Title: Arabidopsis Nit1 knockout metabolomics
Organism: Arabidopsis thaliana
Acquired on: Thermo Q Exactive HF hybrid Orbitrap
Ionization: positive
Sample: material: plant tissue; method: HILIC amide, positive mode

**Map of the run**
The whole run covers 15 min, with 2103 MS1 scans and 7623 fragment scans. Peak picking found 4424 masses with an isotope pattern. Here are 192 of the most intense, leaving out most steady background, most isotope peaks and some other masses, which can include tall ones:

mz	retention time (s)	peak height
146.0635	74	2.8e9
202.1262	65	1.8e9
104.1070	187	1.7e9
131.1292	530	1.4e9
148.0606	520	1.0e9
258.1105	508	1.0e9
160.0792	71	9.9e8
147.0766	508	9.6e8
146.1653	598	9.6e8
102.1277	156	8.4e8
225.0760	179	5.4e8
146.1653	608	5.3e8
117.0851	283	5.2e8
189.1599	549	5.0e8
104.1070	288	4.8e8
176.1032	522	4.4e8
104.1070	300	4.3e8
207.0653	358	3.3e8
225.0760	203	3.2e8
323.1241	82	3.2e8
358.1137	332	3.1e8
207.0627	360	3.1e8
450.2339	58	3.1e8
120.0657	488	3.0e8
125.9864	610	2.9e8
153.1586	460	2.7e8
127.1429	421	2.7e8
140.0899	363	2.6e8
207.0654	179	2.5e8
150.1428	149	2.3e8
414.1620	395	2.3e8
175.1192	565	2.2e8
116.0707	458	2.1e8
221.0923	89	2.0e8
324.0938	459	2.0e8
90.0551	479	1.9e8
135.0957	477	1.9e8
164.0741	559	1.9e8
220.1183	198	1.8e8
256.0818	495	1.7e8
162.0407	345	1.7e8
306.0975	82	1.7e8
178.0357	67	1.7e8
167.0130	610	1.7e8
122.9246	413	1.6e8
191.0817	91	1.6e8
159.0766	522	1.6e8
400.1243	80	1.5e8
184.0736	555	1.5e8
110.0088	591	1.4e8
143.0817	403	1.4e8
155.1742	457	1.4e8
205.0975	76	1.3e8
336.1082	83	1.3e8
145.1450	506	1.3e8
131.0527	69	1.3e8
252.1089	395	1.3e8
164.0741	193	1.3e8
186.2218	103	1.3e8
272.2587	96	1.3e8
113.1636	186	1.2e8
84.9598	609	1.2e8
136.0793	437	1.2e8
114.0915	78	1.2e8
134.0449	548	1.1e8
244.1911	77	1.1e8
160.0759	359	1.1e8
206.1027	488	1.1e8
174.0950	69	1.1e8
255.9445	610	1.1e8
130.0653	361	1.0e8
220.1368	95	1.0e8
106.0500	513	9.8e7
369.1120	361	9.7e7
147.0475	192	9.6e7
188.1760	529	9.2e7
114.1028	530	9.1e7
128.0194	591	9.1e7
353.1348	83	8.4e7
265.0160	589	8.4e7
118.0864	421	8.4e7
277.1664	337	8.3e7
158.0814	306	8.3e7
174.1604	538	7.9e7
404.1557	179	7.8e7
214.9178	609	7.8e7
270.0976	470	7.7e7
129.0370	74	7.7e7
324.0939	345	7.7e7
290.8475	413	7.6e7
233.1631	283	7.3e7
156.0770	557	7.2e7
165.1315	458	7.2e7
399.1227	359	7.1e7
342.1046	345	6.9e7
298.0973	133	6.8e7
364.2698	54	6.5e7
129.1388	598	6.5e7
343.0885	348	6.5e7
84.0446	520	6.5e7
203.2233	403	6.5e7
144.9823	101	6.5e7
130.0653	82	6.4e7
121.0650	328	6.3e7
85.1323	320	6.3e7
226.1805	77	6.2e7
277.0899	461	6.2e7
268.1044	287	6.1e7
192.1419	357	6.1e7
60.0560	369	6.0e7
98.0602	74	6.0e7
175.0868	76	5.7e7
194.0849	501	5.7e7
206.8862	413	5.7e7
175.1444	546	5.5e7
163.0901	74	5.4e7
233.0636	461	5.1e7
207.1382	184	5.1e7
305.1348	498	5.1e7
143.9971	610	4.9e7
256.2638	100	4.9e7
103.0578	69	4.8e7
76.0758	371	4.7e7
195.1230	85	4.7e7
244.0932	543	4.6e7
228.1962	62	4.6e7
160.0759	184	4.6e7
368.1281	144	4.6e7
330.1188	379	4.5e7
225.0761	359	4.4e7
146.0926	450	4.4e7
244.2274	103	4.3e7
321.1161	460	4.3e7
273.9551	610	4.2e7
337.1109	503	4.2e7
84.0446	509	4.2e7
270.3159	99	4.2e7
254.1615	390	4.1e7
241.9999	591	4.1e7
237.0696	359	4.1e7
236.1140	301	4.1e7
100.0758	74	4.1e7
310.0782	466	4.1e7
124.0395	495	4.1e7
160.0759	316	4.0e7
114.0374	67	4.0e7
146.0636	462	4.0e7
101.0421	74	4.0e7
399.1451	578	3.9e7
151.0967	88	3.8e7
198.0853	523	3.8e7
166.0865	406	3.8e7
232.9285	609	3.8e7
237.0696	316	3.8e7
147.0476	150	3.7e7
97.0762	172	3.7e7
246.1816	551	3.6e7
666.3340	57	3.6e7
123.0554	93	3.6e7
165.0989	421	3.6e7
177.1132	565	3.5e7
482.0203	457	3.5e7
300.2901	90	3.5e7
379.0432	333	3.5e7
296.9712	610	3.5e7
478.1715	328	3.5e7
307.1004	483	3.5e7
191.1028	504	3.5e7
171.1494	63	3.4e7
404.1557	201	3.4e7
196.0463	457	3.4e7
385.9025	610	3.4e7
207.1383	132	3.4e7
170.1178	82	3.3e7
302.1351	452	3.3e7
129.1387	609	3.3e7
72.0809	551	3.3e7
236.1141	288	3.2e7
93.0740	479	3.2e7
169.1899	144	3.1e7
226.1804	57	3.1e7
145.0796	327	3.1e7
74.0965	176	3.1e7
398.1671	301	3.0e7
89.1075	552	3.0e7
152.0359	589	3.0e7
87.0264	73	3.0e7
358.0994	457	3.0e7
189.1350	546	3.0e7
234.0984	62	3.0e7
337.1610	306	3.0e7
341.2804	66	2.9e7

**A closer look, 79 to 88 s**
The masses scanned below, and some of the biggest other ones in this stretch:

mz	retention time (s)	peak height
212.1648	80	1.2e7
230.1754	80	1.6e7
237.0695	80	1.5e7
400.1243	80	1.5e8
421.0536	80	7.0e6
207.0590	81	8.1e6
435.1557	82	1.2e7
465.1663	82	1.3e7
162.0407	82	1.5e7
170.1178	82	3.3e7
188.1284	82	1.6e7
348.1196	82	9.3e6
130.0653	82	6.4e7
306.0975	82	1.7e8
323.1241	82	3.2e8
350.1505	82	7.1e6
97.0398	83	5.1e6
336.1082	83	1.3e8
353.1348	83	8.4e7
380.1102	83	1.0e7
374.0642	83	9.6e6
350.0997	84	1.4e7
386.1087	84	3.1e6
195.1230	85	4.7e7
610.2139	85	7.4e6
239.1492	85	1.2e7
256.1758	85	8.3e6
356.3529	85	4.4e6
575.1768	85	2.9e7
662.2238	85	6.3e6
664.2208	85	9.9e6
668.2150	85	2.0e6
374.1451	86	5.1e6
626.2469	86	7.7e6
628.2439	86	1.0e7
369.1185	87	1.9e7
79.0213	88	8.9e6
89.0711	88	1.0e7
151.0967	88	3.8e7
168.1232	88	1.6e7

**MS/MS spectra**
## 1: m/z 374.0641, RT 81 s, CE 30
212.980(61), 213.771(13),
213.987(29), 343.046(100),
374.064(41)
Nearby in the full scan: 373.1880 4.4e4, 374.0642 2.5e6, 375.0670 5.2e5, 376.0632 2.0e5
[M+K]+ of C16H17NO7; a weak lead is COn1cc(CC2(O)C(=O)OC3C(O)COC32O)c2ccccc21 or something close to it. This ion alone may not settle the call.
Peaks:
- 212.980 C6H6KO6+
- 343.046 C15H14KNO6+•
- 374.064 C16H17KNO7+ precursor

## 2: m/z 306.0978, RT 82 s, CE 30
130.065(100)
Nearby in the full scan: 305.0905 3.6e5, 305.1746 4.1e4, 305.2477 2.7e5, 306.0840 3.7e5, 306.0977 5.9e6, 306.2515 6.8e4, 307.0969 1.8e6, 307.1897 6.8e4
Composition C15H16NO6+; not identified further. This ion alone may not settle the call.
Peaks:
- 130.065 C9H8N+

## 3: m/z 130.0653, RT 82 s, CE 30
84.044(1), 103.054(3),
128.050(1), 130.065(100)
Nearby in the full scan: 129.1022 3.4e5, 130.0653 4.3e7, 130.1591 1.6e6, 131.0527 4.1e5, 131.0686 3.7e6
Appears at about the same time as scan 2, whose fragments include this mass, so it may be a piece broken off in the ion source. From this scan alone: Composition C9H8N+; not identified further.
Peaks:
- 103.054 C8H7+ (loss of HCN)
- 130.065 C9H8N+ precursor

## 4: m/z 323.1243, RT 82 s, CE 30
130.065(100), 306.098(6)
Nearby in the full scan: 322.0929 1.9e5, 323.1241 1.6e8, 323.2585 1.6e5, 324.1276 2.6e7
Composition C15H19N2O6+; not identified further.
Structure candidates for C15H15NO6 [M+NH4]+, most likely first:
- O=C1OC2C(O)COC2(O)C1(O)Cc1c[nH]c2ccccc12: 0.18
- O=C1OC2C(O)COC2(OCc2c[nH]c3ccccc23)C1O: 0.06
- something else: 0.76
Peaks:
- 130.065 C9H8N+
- 306.098 C15H16NO6+ (loss of NH3)

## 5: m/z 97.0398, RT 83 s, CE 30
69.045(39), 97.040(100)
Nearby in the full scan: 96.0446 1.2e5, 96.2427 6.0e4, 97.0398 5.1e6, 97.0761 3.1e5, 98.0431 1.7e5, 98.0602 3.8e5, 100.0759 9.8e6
Likely formula C4H4N2O ([M+H]+, ion C4H5N2O+).
Structure candidates for C4H4N2O [M+H]+, most likely first:
- 1H-imidazole-5-carbaldehyde, O=Cc1cnc[nH]1: 0.49
- something else: 0.51
Peaks:
- 69.045 C3H5N2+ (loss of CO)
- 97.040 C4H5N2O+ precursor

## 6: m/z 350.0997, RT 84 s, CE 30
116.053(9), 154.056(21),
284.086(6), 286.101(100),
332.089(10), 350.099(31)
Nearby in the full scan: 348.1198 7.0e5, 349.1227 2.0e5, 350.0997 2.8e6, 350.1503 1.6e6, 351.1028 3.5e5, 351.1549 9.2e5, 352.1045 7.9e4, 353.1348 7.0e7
Likely formula C16H19N3O2S2 ([M+H]+, ion C16H20N3O2S2+).
Peaks:
- 116.053 C5H10NS+
- 154.056 C7H10N2S+•
- 284.086 C15H14N3OS+
- 286.101 C15H16N3OS+ (loss of CH4OS)
- 332.089 C16H18N3OS2+ (loss of H2O)
- 350.099 C16H20N3O2S2+ precursor

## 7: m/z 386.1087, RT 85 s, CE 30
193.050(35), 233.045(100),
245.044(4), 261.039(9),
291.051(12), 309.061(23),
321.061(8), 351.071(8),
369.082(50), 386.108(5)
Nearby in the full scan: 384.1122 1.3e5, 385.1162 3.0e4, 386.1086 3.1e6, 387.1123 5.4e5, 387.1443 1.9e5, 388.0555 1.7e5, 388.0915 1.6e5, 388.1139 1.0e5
Likely formula C16H16O10 ([M+NH4]+, ion C16H20NO10+).
Peaks:
- 193.050 C10H9O4+
- 233.045 C12H9O5+
- 245.044 C13H9O5+
- 261.039 C13H9O6+
- 291.051 C14H11O7+
- 309.061 C14H13O8+ (loss of C2H7NO2)
- 321.061 C15H13O8+
- 351.071 C16H15O9+ (loss of H2O + NH3)
- 369.082 C16H17O10+ (loss of NH3)
- 386.108 C16H20NO10+ precursor

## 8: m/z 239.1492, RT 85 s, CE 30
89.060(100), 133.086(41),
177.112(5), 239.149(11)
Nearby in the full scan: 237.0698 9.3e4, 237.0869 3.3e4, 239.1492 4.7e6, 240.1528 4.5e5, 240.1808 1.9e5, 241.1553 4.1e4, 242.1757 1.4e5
Composition C10H23O6+; not identified further. Class: Organooxygen compounds.
Peaks:
- 89.060 C4H9O2+
- 133.086 C6H13O3+
- 177.112 C8H17O4+ (loss of C2H6O2)
- 239.149 C10H23O6+ precursor

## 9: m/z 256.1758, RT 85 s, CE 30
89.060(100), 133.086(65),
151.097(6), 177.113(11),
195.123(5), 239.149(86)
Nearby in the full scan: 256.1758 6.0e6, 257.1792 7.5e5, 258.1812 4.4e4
Best structure, with high confidence: pentaethylene glycol, OCCOCCOCCOCCOCCO (C10H22O6, [M+NH4]+). Class: Organooxygen compounds.
Structure candidates for C10H22O6 [M+NH4]+, most likely first:
- pentaethylene glycol, OCCOCCOCCOCCOCCO: 0.91
- something else: 0.09
Peaks:
- 89.060 C4H9O2+ (*CCOCCO)
- 133.086 C6H13O3+ (*CCOCCOCCO)
- 151.097 C6H15O4+ (*OCCOCCOCCO)
- 177.113 C8H17O4+ (*CCOCCOCCOCCO)
- 195.123 C8H19O5+ (*OCCOCCOCCOCCO)
- 239.149 C10H23O6+ (loss of NH3)

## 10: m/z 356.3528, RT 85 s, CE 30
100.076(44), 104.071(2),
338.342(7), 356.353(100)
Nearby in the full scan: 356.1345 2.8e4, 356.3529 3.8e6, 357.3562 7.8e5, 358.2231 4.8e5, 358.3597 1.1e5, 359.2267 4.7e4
Likely formula C22H45NO2 ([M+H]+, ion C22H46NO2+).
Structure candidates for C22H45NO2 [M+H]+, most likely first:
- 4-octadecyl-4-oxidomorpholin-4-ium, CCCCCCCCCCCCCCCCCC[N+]1([O-])CCOCC1: 0.39
- something else: 0.61
Peaks:
- 100.076 C5H10NO+
- 104.071 C4H10NO2+
- 338.342 C22H44NO+ (loss of H2O)
- 356.353 C22H46NO2+ precursor

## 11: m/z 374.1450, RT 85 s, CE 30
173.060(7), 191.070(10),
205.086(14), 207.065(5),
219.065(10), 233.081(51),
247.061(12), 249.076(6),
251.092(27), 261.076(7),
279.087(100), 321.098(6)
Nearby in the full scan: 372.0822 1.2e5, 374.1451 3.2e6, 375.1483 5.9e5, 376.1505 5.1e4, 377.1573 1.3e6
Likely formula C16H20O9 ([M+NH4]+, ion C16H24NO9+).
Peaks:
- 173.060 C11H9O2+
- 191.070 C11H11O3+
- 205.086 C12H13O3+
- 207.065 C11H11O4+
- 233.081 C13H13O4+
- 247.061 C13H11O5+
- 249.076 C13H13O5+
- 251.092 C13H15O5+
- 261.076 C14H13O5+
- 279.087 C14H15O6+
- 321.098 C16H17O7+ (loss of 2 H2O + NH3)

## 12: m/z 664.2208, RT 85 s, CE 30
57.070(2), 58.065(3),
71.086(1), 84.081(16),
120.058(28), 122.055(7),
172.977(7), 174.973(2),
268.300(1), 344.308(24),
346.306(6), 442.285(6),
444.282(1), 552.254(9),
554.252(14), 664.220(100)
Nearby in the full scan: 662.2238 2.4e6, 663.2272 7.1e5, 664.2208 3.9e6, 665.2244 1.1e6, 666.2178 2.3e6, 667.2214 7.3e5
By mass alone: 84.081 C5H10N+, 58.065 C3H8N+, 57.070 C4H9+. Often a marker: 84.081 (lysine or pipecolate immonium); isomers are possible.

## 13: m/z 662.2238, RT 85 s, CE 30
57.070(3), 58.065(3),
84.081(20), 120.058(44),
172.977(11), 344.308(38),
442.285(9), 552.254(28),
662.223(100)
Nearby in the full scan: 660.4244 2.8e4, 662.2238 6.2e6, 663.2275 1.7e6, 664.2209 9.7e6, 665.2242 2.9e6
By mass alone: 84.081 C5H10N+, 58.065 C3H8N+, 57.070 C4H9+. Often a marker: 84.081 (lysine or pipecolate immonium); isomers are possible.

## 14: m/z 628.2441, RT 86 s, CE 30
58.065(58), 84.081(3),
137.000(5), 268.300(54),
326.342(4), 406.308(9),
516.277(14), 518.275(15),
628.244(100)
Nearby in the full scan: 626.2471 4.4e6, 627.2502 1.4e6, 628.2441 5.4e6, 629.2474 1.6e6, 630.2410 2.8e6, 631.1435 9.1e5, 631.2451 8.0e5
By mass alone: 84.081 C5H10N+, 58.065 C3H8N+.

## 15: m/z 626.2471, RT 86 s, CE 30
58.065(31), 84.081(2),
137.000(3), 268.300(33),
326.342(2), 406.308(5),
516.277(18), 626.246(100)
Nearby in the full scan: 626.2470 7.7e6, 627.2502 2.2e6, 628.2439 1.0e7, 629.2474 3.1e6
By mass alone: 84.081 C5H10N+, 58.065 C3H8N+.

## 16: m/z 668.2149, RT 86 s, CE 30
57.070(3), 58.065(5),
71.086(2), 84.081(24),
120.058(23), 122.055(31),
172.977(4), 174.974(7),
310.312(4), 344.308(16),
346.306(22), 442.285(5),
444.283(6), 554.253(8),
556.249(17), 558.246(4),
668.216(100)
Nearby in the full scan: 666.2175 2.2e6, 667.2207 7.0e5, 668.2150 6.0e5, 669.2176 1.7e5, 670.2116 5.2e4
By mass alone: 84.081 C5H10N+, 71.086 C5H11+, 58.065 C3H8N+, 57.070 C4H9+. Often a marker: 84.081 (lysine or pipecolate immonium); isomers are possible.

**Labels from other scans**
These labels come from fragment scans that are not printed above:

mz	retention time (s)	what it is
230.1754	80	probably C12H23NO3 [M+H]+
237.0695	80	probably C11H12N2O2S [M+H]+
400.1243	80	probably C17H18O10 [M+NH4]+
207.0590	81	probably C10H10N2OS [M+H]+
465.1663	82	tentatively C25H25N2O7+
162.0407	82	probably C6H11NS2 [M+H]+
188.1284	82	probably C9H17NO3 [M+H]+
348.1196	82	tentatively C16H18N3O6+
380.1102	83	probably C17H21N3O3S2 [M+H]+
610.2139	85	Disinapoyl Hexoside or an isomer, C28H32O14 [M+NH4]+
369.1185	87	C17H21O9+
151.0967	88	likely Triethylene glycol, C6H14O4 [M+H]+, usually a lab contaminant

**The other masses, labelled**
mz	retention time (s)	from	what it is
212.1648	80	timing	probably [M+H-H2O]+ of the molecule that gives 230.1754 (C12H23NO3)
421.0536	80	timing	probably [M+K]+ of the molecule that gives 400.1243 (C17H18O10)
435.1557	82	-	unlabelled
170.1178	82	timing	probably [M+H-H2O]+ of the molecule that gives 188.1284 (C9H17NO3)
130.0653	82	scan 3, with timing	C9H8N+, probably an in-source fragment of the molecule that gives 323.1241 (C15H19N2O6+)
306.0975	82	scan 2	probably C15H16NO6+
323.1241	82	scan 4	C15H19N2O6+
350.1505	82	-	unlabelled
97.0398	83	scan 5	probably C4H4N2O [M+H]+
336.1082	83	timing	probably [M+H]+ of the molecule that gives 374.0642 (tentatively COn1cc(CC2(O)C(=O)OC3C(O)COC32O)c2ccccc21 or an isomer)
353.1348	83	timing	probably [M+NH4]+ of the molecule that gives 374.0642 (tentatively COn1cc(CC2(O)C(=O)OC3C(O)COC32O)c2ccccc21 or an isomer)
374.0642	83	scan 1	tentatively COn1cc(CC2(O)C(=O)OC3C(O)COC32O)c2ccccc21 or an isomer, C16H17NO7 [M+K]+
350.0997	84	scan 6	probably C16H19N3O2S2 [M+H]+
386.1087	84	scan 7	probably C16H16O10 [M+NH4]+
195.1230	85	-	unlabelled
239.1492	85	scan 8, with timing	probably [M+H]+ of the molecule that gives 256.1758 (pentaethylene glycol), usually a lab contaminant
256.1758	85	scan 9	pentaethylene glycol, C10H22O6 [M+NH4]+, usually a lab contaminant
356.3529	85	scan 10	probably C22H45NO2 [M+H]+
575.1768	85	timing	probably [M+H-H2O]+ of the molecule that gives 610.2139 (Disinapoyl Hexoside or an isomer)
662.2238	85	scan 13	unlabelled
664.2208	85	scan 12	unlabelled
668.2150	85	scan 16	unlabelled
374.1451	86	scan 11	probably C16H20O9 [M+NH4]+
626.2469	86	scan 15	unlabelled
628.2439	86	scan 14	unlabelled
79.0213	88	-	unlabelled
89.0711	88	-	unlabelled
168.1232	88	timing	probably [M+NH4]+ of the molecule that gives 151.0967 (likely Triethylene glycol), usually a lab contaminant

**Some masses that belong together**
- At 80 s, 2 masses probably come from one molecule, C12H23NO3: 230.1754 [M+H]+ and 212.1648 [M+H-H2O]+.
- At 80 s, 2 masses probably come from one molecule, C17H18O10: 400.1243 [M+NH4]+ and 421.0536 [M+K]+.
- At 82 s, 2 masses probably come from one molecule, C9H17NO3: 188.1284 [M+H]+ and 170.1178 [M+H-H2O]+.
- At 83 s, 3 masses probably come from one molecule, tentatively COn1cc(CC2(O)C(=O)OC3C(O)COC32O)c2ccccc21 or an isomer (C16H17NO7): 374.0642 [M+K]+, 336.1082 [M+H]+ and 353.1348 [M+NH4]+.
- At 85 s, 2 masses probably come from one molecule, Disinapoyl Hexoside or an isomer (C28H32O14): 610.2139 [M+NH4]+ and 575.1768 [M+H-H2O]+.
- At 85 s, 2 masses probably come from one molecule, pentaethylene glycol (C10H22O6), usually a lab contaminant: 256.1758 [M+NH4]+ and 239.1492 [M+H]+.
- At 88 s, 2 masses probably come from one molecule, likely Triethylene glycol (C6H14O4), usually a lab contaminant: 151.0967 [M+H]+ and 168.1232 [M+NH4]+.